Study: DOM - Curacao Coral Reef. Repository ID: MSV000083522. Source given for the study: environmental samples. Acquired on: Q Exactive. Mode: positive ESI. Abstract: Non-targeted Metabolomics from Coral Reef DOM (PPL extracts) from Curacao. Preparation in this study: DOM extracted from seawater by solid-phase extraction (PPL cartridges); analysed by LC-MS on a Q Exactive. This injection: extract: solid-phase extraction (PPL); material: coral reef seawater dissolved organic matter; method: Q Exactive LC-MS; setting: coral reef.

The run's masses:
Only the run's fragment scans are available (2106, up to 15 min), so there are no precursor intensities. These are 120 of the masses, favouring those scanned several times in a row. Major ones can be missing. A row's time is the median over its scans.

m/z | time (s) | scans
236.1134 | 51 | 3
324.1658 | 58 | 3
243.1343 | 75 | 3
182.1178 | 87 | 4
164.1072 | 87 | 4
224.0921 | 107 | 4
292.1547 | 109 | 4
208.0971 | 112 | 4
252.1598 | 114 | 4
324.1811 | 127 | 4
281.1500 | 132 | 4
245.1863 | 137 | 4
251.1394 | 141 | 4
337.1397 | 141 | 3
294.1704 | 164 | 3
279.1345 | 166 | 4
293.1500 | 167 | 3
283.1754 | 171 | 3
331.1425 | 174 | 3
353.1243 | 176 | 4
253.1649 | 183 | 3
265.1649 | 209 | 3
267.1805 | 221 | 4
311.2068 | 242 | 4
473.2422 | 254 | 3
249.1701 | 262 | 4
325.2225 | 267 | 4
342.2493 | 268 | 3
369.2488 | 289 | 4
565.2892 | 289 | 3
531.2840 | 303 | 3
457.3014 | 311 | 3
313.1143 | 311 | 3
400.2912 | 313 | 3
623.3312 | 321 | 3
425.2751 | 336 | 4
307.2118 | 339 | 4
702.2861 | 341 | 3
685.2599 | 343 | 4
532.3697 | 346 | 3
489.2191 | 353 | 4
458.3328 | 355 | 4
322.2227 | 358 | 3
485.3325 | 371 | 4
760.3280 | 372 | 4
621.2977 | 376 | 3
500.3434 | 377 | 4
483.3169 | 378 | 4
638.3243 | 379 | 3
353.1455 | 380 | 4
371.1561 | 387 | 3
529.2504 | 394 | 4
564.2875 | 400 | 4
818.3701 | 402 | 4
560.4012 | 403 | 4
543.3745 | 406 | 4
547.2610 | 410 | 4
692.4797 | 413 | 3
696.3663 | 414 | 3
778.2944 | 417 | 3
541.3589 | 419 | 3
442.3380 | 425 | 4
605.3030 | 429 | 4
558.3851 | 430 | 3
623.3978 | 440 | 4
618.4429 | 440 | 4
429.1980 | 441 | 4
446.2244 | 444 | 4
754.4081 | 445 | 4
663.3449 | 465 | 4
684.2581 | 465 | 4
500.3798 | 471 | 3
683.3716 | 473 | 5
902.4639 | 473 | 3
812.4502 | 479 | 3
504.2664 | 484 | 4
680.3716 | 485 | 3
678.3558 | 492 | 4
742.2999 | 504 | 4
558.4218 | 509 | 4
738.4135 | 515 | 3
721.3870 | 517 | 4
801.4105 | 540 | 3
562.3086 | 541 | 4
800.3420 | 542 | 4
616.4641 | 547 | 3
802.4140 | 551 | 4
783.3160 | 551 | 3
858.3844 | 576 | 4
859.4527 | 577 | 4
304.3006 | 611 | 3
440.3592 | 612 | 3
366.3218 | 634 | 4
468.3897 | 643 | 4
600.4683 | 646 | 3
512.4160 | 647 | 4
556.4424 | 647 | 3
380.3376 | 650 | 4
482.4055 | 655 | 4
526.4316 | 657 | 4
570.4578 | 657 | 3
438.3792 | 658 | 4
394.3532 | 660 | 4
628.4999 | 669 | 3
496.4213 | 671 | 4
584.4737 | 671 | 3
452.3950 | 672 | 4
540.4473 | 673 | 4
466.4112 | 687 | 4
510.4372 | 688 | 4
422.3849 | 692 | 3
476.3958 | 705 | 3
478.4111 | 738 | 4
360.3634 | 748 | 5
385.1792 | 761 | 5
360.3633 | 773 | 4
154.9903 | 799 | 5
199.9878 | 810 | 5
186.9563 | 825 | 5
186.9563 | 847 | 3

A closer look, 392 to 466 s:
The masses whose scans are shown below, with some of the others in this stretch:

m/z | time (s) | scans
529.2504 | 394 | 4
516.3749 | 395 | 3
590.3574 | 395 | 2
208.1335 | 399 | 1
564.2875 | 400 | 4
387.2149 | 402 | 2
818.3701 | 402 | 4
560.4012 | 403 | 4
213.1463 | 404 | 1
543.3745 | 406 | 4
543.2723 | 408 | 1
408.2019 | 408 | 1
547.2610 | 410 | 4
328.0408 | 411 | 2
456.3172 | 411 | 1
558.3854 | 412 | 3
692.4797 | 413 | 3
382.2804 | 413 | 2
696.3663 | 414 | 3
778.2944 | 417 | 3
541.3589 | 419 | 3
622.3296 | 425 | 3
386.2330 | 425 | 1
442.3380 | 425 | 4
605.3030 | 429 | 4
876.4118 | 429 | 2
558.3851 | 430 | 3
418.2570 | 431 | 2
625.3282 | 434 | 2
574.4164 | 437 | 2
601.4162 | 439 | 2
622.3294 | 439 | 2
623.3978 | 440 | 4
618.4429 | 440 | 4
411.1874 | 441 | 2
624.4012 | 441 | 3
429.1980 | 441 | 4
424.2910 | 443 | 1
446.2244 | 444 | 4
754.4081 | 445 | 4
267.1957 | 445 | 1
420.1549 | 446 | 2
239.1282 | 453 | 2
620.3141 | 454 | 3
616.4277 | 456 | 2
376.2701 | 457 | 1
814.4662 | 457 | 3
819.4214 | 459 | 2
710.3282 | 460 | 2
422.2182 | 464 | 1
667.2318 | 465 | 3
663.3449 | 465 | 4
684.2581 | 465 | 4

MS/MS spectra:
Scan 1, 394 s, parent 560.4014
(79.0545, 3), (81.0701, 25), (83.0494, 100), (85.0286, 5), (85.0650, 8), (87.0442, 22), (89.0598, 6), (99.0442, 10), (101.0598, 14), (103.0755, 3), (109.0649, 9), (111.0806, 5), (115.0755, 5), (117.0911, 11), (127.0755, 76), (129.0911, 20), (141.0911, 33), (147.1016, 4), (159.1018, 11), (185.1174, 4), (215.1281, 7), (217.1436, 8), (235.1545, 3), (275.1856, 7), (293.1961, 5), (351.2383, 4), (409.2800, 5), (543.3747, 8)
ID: C26H58NO11+; most likely C26H54O11 as [M+NH4]+. No structure assigned.
Assigned peaks:
81.0701 = C6H9+
83.0494 = C5H7O+
85.0286 = C4H5O2+
85.0650 = C5H9O+
87.0442 = C4H7O2+
89.0598 = C4H9O2+
99.0442 = C5H7O2+
101.0598 = C5H9O2+
109.0649 = C7H9O+
111.0806 = C7H11O+
115.0755 = C6H11O2+
117.0911 = C6H13O2+
127.0755 = C7H11O2+
129.0911 = C7H13O2+
141.0911 = C8H13O2+
159.1018 = C8H15O3+
215.1281 = C11H19O4+
217.1436 = C11H21O4+
275.1856 = C14H27O5+
293.1961 = C14H29O6+
543.3747 = C26H55O11+

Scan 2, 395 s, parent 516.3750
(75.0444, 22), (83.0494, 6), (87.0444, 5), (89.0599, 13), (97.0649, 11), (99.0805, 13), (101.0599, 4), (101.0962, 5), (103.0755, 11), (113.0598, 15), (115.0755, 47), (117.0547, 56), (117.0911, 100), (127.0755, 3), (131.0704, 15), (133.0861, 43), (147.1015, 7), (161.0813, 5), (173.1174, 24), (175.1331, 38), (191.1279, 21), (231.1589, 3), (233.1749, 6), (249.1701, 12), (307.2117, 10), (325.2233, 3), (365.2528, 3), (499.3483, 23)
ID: C24H54NO10+; most likely C24H50O10 as [M+NH4]+. No structure assigned.
Assigned peaks:
75.0444 = C3H7O2+
83.0494 = C5H7O+
87.0444 = C4H7O2+
89.0599 = C4H9O2+
97.0649 = C6H9O+
99.0805 = C6H11O+
101.0599 = C5H9O2+
101.0962 = C6H13O+
103.0755 = C5H11O2+
113.0598 = C6H9O2+
115.0755 = C6H11O2+
117.0547 = C5H9O3+
117.0911 = C6H13O2+
131.0704 = C6H11O3+
133.0861 = C6H13O3+
147.1015 = C7H15O3+
161.0813 = C7H13O4+
173.1174 = C9H17O3+
175.1331 = C9H19O3+
191.1279 = C9H19O4+
233.1749 = C12H25O4+
249.1701 = C12H25O5+
499.3483 = C24H51O10+

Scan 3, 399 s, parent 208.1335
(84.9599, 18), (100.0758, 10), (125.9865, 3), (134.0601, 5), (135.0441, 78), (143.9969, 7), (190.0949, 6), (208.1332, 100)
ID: Composition C12H18NO2+; not identified further. Likely class: Benzene and substituted derivatives.
Assigned peaks:
100.0758 = C5H10NO+
134.0601 = C8H8NO+
135.0441 = C8H7O2+
208.1332 = C12H18NO2+ precursor

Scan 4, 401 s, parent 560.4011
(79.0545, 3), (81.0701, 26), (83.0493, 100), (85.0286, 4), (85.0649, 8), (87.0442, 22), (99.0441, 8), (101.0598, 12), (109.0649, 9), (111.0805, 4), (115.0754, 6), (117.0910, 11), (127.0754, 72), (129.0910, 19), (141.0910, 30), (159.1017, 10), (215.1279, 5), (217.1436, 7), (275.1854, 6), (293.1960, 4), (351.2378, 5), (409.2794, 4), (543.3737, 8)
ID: C26H58NO11+; most likely C26H54O11 as [M+NH4]+. No structure assigned.
Assigned peaks:
81.0701 = C6H9+
83.0493 = C5H7O+
85.0286 = C4H5O2+
85.0649 = C5H9O+
87.0442 = C4H7O2+
99.0441 = C5H7O2+
101.0598 = C5H9O2+
109.0649 = C7H9O+
111.0805 = C7H11O+
115.0754 = C6H11O2+
117.0910 = C6H13O2+
127.0754 = C7H11O2+
129.0910 = C7H13O2+
141.0910 = C8H13O2+
159.1017 = C8H15O3+
215.1279 = C11H19O4+
217.1436 = C11H21O4+
275.1854 = C14H27O5+
293.1960 = C14H29O6+
543.3737 = C26H55O11+

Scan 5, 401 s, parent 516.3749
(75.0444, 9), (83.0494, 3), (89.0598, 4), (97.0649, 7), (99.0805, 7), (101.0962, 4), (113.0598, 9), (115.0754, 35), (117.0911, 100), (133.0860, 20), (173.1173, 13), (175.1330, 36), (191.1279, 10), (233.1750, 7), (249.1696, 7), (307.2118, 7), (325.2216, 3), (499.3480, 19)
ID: C24H54NO10+; most likely C24H50O10 as [M+NH4]+. No structure assigned.
Assigned peaks:
75.0444 = C3H7O2+
89.0598 = C4H9O2+
97.0649 = C6H9O+
99.0805 = C6H11O+
101.0962 = C6H13O+
113.0598 = C6H9O2+
115.0754 = C6H11O2+
117.0911 = C6H13O2+
133.0860 = C6H13O3+
173.1173 = C9H17O3+
175.1330 = C9H19O3+
191.1279 = C9H19O4+
233.1750 = C12H25O4+
249.1696 = C12H25O5+
499.3480 = C24H51O10+

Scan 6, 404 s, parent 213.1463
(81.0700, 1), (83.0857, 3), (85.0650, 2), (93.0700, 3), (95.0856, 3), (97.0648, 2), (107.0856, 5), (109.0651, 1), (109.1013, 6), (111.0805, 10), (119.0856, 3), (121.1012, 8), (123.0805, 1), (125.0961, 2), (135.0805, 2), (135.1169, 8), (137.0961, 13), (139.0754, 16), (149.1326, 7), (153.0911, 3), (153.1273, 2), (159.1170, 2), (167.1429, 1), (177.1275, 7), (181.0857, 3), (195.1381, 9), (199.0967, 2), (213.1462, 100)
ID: Composition C10H22NaO3+; not identified further. This ion alone may not settle the call.

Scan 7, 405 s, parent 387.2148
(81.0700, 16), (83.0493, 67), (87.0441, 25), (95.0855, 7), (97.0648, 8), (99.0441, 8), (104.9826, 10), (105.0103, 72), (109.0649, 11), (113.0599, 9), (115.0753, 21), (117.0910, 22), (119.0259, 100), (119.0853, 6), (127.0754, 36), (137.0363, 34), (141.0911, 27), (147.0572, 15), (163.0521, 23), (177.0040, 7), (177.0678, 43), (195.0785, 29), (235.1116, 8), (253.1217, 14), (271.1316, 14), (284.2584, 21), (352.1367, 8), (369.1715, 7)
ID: Tentative composition C16H36O8P+. This spectrum alone may not be enough to confirm it.
Candidates for C16H35O8P [M+H]+, with the chance of each:
CCCCOCCOP(=O)(OCCOCCO)OCCOCCCC (in silico): 11%
none of these: 89%
Assigned peaks:
81.0700 = C6H9+
83.0493 = C5H7O+
87.0441 = C4H7O2+
95.0855 = C7H11+
97.0648 = C6H9O+
99.0441 = C5H7O2+
104.9826 = C2HO5+
109.0649 = C7H9O+
113.0599 = C6H9O2+
115.0753 = C6H11O2+
117.0910 = C6H13O2+
119.0853 = C9H11+
127.0754 = C7H11O2+
137.0363 = C4H10O3P+
141.0911 = C8H13O2+
163.0521 = C6H12O3P+
177.0678 = C7H14O3P+
195.0785 = C7H16O4P+
271.1316 = C10H24O6P+

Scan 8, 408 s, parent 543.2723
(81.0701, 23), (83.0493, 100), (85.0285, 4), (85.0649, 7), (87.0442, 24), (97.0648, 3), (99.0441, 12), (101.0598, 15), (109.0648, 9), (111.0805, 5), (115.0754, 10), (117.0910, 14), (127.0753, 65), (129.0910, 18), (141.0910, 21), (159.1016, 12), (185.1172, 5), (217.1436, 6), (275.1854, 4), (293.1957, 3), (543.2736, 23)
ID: Ranked ion formulas (unconfirmed): C27H44O9P+, score 0.67; C29H39N2O8+, score 0.09. If C27H44O9P+: fragment formulas: 275.1854 C14H27O5+, 217.1436 C11H21O4+, 185.1172 C10H17O3+, 159.1016 C8H15O3+, 141.0910 C8H13O2+, 129.0910 C7H13O2+, 127.0753 C7H11O2+, 117.0910 C6H13O2+, 115.0754 C6H11O2+, 111.0805 C7H11O+, 109.0648 C7H9O+, 101.0598 C5H9O2+, 99.0441 C5H7O2+, 87.0442 C4H7O2+, 85.0649 C5H9O+, 85.0285 C4H5O2+, 83.0493 C5H7O+, 81.0701 C6H9+.

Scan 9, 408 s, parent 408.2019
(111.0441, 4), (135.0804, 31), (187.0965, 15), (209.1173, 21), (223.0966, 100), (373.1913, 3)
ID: C21H30NO7+; most likely C21H26O7 as [M+NH4]+. No structure assigned. Likely class: Benzene and substituted derivatives.
Candidates for C21H26O7 [M+NH4]+, with the chance of each:
CC(C)(c1ccc(OCC(O)CO)cc1)c1ccc(OCC(O)C(=O)O)cc1 (in silico): 23%
none of these: 77%
Assigned peaks:
111.0441 = C6H7O2+
135.0804 = C9H11O+
187.0965 = C9H15O4+
209.1173 = C12H17O3+
223.0966 = C12H15O4+

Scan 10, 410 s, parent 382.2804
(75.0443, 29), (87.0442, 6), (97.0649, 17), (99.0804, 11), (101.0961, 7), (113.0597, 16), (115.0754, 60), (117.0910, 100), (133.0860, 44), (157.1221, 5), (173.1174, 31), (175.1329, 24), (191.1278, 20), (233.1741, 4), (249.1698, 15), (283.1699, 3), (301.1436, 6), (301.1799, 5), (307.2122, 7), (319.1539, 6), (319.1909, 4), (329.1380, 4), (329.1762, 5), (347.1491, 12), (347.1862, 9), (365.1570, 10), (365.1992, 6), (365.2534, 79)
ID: C18H40NO7+; most likely C18H36O7 as [M+NH4]+. No structure assigned.
Assigned peaks:
75.0443 = C3H7O2+
87.0442 = C4H7O2+
97.0649 = C6H9O+
99.0804 = C6H11O+
101.0961 = C6H13O+
113.0597 = C6H9O2+
115.0754 = C6H11O2+
117.0910 = C6H13O2+
133.0860 = C6H13O3+
157.1221 = C9H17O2+
173.1174 = C9H17O3+
175.1329 = C9H19O3+
191.1278 = C9H19O4+
249.1698 = C12H25O5+
307.2122 = C15H31O6+
365.2534 = C18H37O7+

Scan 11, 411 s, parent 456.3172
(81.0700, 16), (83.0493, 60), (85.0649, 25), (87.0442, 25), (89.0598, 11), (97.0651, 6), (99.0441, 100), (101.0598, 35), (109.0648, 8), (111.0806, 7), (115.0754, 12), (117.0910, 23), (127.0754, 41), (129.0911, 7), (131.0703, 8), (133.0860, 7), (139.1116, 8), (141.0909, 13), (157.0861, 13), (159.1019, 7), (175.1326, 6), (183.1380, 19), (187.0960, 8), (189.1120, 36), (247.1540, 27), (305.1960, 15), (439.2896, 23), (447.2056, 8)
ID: Losses from the precursor: NH3 to 439.2896. Ranked ion formulas (unconfirmed): C21H46NO9+, score 0.88. The first would be C21H42O9 as [M+NH4]+. If C21H46NO9+: fragments: 439.2896 C21H43O9+, 247.1540 C12H23O5+, 189.1120 C9H17O4+, 187.0960 C9H15O4+, 183.1380 C11H19O2+, 175.1326 C9H19O3+, 159.1019 C8H15O3+, 157.0861 C8H13O3+, 141.0909 C8H13O2+, 139.1116 C9H15O+, 133.0860 C6H13O3+, 131.0703 C6H11O3+, 129.0911 C7H13O2+, 127.0754 C7H11O2+, 117.0910 C6H13O2+, 115.0754 C6H11O2+, 111.0806 C7H11O+, 109.0648 C7H9O+, 101.0598 C5H9O2+, 99.0441 C5H7O2+, 97.0651 C6H9O+, 89.0598 C4H9O2+, 87.0442 C4H7O2+, 85.0649 C5H9O+, 83.0493 C5H7O+, 81.0700 C6H9+.

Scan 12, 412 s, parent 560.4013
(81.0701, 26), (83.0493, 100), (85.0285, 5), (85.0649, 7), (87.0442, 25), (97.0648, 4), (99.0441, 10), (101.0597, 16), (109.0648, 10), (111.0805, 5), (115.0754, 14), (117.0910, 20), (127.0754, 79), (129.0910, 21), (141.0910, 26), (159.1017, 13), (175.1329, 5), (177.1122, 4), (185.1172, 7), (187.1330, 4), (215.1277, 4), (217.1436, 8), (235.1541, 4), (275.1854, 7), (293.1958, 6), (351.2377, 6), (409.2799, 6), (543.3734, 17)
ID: C26H58NO11+; most likely C26H54O11 as [M+NH4]+. No structure assigned.
Assigned peaks:
81.0701 = C6H9+
83.0493 = C5H7O+
85.0285 = C4H5O2+
85.0649 = C5H9O+
87.0442 = C4H7O2+
99.0441 = C5H7O2+
101.0597 = C5H9O2+
109.0648 = C7H9O+
111.0805 = C7H11O+
115.0754 = C6H11O2+
117.0910 = C6H13O2+
127.0754 = C7H11O2+
129.0910 = C7H13O2+
141.0910 = C8H13O2+
159.1017 = C8H15O3+
175.1329 = C9H19O3+
185.1172 = C10H17O3+
215.1277 = C11H19O4+
217.1436 = C11H21O4+
275.1854 = C14H27O5+
293.1958 = C14H29O6+
543.3734 = C26H55O11+

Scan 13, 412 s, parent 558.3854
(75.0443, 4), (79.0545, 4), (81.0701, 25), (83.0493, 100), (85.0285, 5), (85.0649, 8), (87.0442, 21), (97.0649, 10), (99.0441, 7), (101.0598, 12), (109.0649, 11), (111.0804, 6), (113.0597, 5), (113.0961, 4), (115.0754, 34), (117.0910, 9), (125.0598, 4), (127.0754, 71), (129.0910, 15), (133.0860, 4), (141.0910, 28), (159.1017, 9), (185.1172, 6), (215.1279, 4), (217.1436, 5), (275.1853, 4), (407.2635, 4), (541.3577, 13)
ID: C26H56NO11+; most likely C26H52O11 as [M+NH4]+. No structure assigned.
Assigned peaks:
75.0443 = C3H7O2+
81.0701 = C6H9+
83.0493 = C5H7O+
85.0285 = C4H5O2+
85.0649 = C5H9O+
87.0442 = C4H7O2+
97.0649 = C6H9O+
99.0441 = C5H7O2+
101.0598 = C5H9O2+
109.0649 = C7H9O+
111.0804 = C7H11O+
113.0597 = C6H9O2+
115.0754 = C6H11O2+
117.0910 = C6H13O2+
127.0754 = C7H11O2+
129.0910 = C7H13O2+
141.0910 = C8H13O2+
159.1017 = C8H15O3+
185.1172 = C10H17O3+
217.1436 = C11H21O4+
541.3577 = C26H53O11+

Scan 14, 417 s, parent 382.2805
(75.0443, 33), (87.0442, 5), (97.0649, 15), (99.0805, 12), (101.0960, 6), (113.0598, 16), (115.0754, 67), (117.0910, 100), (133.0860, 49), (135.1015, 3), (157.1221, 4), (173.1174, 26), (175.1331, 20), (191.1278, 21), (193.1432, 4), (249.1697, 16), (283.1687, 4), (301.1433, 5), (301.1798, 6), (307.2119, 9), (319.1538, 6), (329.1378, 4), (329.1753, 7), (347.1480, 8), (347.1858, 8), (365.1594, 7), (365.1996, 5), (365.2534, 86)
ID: C18H40NO7+; most likely C18H36O7 as [M+NH4]+. No structure assigned.
Assigned peaks:
75.0443 = C3H7O2+
87.0442 = C4H7O2+
97.0649 = C6H9O+
99.0805 = C6H11O+
101.0960 = C6H13O+
113.0598 = C6H9O2+
115.0754 = C6H11O2+
117.0910 = C6H13O2+
133.0860 = C6H13O3+
157.1221 = C9H17O2+
173.1174 = C9H17O3+
175.1331 = C9H19O3+
191.1278 = C9H19O4+
193.1432 = C9H21O4+
249.1697 = C12H25O5+
307.2119 = C15H31O6+
365.2534 = C18H37O7+

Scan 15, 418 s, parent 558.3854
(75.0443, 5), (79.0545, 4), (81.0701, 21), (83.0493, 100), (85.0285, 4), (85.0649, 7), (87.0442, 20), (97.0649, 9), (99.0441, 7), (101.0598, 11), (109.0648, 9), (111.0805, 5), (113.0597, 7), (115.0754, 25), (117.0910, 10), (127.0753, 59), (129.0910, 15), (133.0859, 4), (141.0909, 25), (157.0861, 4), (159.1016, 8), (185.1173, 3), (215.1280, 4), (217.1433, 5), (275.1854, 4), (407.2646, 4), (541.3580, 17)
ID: C26H56NO11+; most likely C26H52O11 as [M+NH4]+. No structure assigned.
Assigned peaks:
75.0443 = C3H7O2+
81.0701 = C6H9+
83.0493 = C5H7O+
85.0285 = C4H5O2+
85.0649 = C5H9O+
87.0442 = C4H7O2+
97.0649 = C6H9O+
99.0441 = C5H7O2+
101.0598 = C5H9O2+
109.0648 = C7H9O+
111.0805 = C7H11O+
113.0597 = C6H9O2+
115.0754 = C6H11O2+
117.0910 = C6H13O2+
127.0753 = C7H11O2+
129.0910 = C7H13O2+
141.0909 = C8H13O2+
159.1016 = C8H15O3+
217.1433 = C11H21O4+
541.3580 = C26H53O11+

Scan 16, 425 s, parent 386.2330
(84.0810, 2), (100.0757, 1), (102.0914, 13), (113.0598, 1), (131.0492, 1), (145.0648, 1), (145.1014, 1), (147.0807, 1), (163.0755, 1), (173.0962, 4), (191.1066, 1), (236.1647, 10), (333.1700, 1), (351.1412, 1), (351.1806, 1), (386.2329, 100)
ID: Composition C23H32NO4+; not identified further.
Assigned peaks:
84.0810 = C5H10N+
100.0757 = C5H10NO+
102.0914 = C5H12NO+
113.0598 = C6H9O2+
131.0492 = C9H7O+
145.0648 = C10H9O+
145.1014 = C11H13+
147.0807 = C10H11O+
163.0755 = C10H11O2+
173.0962 = C12H13O+
191.1066 = C12H15O2+
236.1647 = C14H22NO2+
386.2329 = C23H32NO4+ precursor

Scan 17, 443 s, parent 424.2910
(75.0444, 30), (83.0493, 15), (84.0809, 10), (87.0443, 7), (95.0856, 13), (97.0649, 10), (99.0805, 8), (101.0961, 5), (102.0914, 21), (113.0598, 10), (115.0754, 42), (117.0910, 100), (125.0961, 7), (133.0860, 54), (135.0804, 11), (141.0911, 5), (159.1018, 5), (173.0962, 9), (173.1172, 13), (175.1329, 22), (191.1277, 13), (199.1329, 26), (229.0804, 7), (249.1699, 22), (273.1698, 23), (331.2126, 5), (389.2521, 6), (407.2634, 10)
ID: Composition C20H42NO8+; not identified further.
Assigned peaks:
75.0444 = C3H7O2+
83.0493 = C5H7O+
87.0443 = C4H7O2+
95.0856 = C7H11+
97.0649 = C6H9O+
99.0805 = C6H11O+
101.0961 = C6H13O+
113.0598 = C6H9O2+
115.0754 = C6H11O2+
117.0910 = C6H13O2+
125.0961 = C8H13O+
133.0860 = C6H13O3+
135.0804 = C9H11O+
141.0911 = C8H13O2+
159.1018 = C8H15O3+
173.0962 = C12H13O+
173.1172 = C9H17O3+
175.1329 = C9H19O3+
191.1277 = C9H19O4+
199.1329 = C11H19O3+
249.1699 = C12H25O5+
331.2126 = C17H31O6+
389.2521 = C20H37O7+
407.2634 = C20H39O8+

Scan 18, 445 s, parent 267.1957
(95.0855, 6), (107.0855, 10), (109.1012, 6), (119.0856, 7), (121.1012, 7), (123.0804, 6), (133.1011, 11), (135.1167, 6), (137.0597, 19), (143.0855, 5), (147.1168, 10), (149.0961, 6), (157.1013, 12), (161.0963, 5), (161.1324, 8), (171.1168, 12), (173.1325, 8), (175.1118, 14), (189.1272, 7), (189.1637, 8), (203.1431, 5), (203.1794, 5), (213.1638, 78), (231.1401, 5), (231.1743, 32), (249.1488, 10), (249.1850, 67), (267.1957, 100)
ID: C16H27O3+; most likely C16H26O3 as [M+H]+. No structure assigned.
Assigned peaks:
95.0855 = C7H11+
107.0855 = C8H11+
109.1012 = C8H13+
119.0856 = C9H11+
121.1012 = C9H13+
123.0804 = C8H11O+
133.1011 = C10H13+
135.1167 = C10H15+
137.0597 = C8H9O2+
143.0855 = C11H11+
147.1168 = C11H15+
149.0961 = C10H13O+
161.1324 = C12H17+
171.1168 = C13H15+
173.1325 = C13H17+
189.1272 = C13H17O+
189.1637 = C14H21+
203.1431 = C14H19O+
203.1794 = C15H23+
213.1638 = C16H21+
231.1743 = C16H23O+
249.1850 = C16H25O2+
267.1957 = C16H27O3+ precursor

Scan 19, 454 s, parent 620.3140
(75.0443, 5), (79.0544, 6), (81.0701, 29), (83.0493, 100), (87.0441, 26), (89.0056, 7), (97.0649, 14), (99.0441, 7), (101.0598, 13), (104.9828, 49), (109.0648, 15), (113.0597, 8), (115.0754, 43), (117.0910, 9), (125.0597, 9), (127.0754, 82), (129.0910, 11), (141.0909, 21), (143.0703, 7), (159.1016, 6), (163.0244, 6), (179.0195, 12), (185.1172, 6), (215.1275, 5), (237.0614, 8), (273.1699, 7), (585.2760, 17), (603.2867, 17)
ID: Losses from the precursor: NH3 to 603.2867, H2O + NH3 to 585.2760. Low-mass fragments fit 159.1016 C8H15O3+, 143.0703 C7H11O3+, 141.0909 C8H13O2+, 129.0910 C7H13O2+, 127.0754 C7H11O2+, 125.0597 C7H9O2+, 117.0910 C6H13O2+, 115.0754 C6H11O2+, 113.0597 C6H9O2+, 109.0648 C7H9O+, 101.0598 C5H9O2+, 99.0441 C5H7O2+, 97.0649 C6H9O+, 87.0441 C4H7O2+, 83.0493 C5H7O+, 81.0701 C6H9+, 79.0544 C6H7+, 75.0443 C3H7O2+.

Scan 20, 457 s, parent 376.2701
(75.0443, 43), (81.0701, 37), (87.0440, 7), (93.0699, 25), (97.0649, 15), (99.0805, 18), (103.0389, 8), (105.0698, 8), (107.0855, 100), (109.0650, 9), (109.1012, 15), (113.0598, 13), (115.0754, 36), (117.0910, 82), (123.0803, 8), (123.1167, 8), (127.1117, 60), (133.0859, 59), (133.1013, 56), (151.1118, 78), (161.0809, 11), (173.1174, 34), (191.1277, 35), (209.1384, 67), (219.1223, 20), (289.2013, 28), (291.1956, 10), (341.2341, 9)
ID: C19H38NO6+; most likely C19H34O6 as [M+NH4]+. No structure assigned.
Assigned peaks:
75.0443 = C3H7O2+
81.0701 = C6H9+
87.0440 = C4H7O2+
93.0699 = C7H9+
97.0649 = C6H9O+
99.0805 = C6H11O+
103.0389 = C4H7O3+
105.0698 = C8H9+
107.0855 = C8H11+
109.0650 = C7H9O+
109.1012 = C8H13+
113.0598 = C6H9O2+
115.0754 = C6H11O2+
117.0910 = C6H13O2+
123.0803 = C8H11O+
123.1167 = C9H15+
127.1117 = C8H15O+
133.0859 = C6H13O3+
133.1013 = C10H13+
151.1118 = C10H15O+
161.0809 = C7H13O4+
173.1174 = C9H17O3+
191.1277 = C9H19O4+
209.1384 = C9H21O5+
219.1223 = C10H19O5+
289.2013 = C15H29O5+
291.1956 = C18H27O3+

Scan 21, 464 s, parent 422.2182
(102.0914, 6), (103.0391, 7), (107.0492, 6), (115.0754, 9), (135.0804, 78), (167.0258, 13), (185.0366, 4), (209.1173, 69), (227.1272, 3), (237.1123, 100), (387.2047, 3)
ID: C22H32NO7+; most likely C22H28O7 as [M+NH4]+. No structure assigned. Likely class: Benzene and substituted derivatives.
Assigned peaks:
103.0391 = C4H7O3+
107.0492 = C7H7O+
115.0754 = C6H11O2+
135.0804 = C9H11O+
209.1173 = C12H17O3+
237.1123 = C13H17O4+

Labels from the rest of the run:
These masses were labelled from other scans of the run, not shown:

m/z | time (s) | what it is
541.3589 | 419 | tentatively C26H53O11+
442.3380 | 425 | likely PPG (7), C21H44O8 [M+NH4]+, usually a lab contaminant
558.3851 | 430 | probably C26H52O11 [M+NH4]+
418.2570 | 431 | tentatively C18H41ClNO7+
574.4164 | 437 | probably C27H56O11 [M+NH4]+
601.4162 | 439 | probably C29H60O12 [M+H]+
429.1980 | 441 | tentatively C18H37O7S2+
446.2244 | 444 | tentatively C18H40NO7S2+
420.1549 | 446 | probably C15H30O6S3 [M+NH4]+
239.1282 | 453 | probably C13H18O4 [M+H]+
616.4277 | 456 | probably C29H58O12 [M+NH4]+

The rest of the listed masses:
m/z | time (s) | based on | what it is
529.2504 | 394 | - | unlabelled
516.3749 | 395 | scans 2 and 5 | probably C24H50O10 [M+NH4]+
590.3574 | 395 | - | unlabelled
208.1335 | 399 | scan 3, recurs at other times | C12H18NO2+ (perhaps background, or a peak's tail)
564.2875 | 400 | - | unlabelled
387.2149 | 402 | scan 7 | tentatively C16H36O8P+
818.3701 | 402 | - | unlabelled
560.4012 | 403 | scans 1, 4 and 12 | probably C26H54O11 [M+NH4]+
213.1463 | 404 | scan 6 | probably C10H22NaO3+
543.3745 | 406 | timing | probably [M+H]+ of the molecule that gives 560.4012 (C26H54O11)
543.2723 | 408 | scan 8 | unlabelled
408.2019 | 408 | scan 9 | probably C21H26O7 [M+NH4]+
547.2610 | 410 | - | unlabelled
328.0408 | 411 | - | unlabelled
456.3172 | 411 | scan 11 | unlabelled
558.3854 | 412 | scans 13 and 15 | probably C26H52O11 [M+NH4]+
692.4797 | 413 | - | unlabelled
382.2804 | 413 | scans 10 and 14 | probably C18H36O7 [M+NH4]+
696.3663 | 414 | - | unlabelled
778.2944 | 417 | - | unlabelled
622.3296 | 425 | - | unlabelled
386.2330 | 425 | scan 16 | C23H32NO4+
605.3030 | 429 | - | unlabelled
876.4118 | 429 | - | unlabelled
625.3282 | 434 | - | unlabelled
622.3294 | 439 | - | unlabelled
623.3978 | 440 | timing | probably [M+Na]+ of the molecule that gives 601.4162 (C29H60O12)
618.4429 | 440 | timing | probably [M+NH4]+ of the molecule that gives 601.4162 (C29H60O12)
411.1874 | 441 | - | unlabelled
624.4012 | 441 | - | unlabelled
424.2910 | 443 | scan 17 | C20H42NO8+
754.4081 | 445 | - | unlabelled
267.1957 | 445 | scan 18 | probably C16H26O3 [M+H]+
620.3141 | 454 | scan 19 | unlabelled
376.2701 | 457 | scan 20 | probably C19H34O6 [M+NH4]+
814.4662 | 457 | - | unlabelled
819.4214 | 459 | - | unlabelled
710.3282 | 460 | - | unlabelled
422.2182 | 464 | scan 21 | probably C22H28O7 [M+NH4]+
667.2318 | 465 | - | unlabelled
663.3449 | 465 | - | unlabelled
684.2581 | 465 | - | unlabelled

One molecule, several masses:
- At 403 s, 2 masses probably come from one molecule, C26H54O11: 560.4012 [M+NH4]+ and 543.3745 [M+H]+.
- At 439 s, 3 masses probably come from one molecule, C29H60O12: 601.4162 [M+H]+, 623.3978 [M+Na]+ and 618.4429 [M+NH4]+.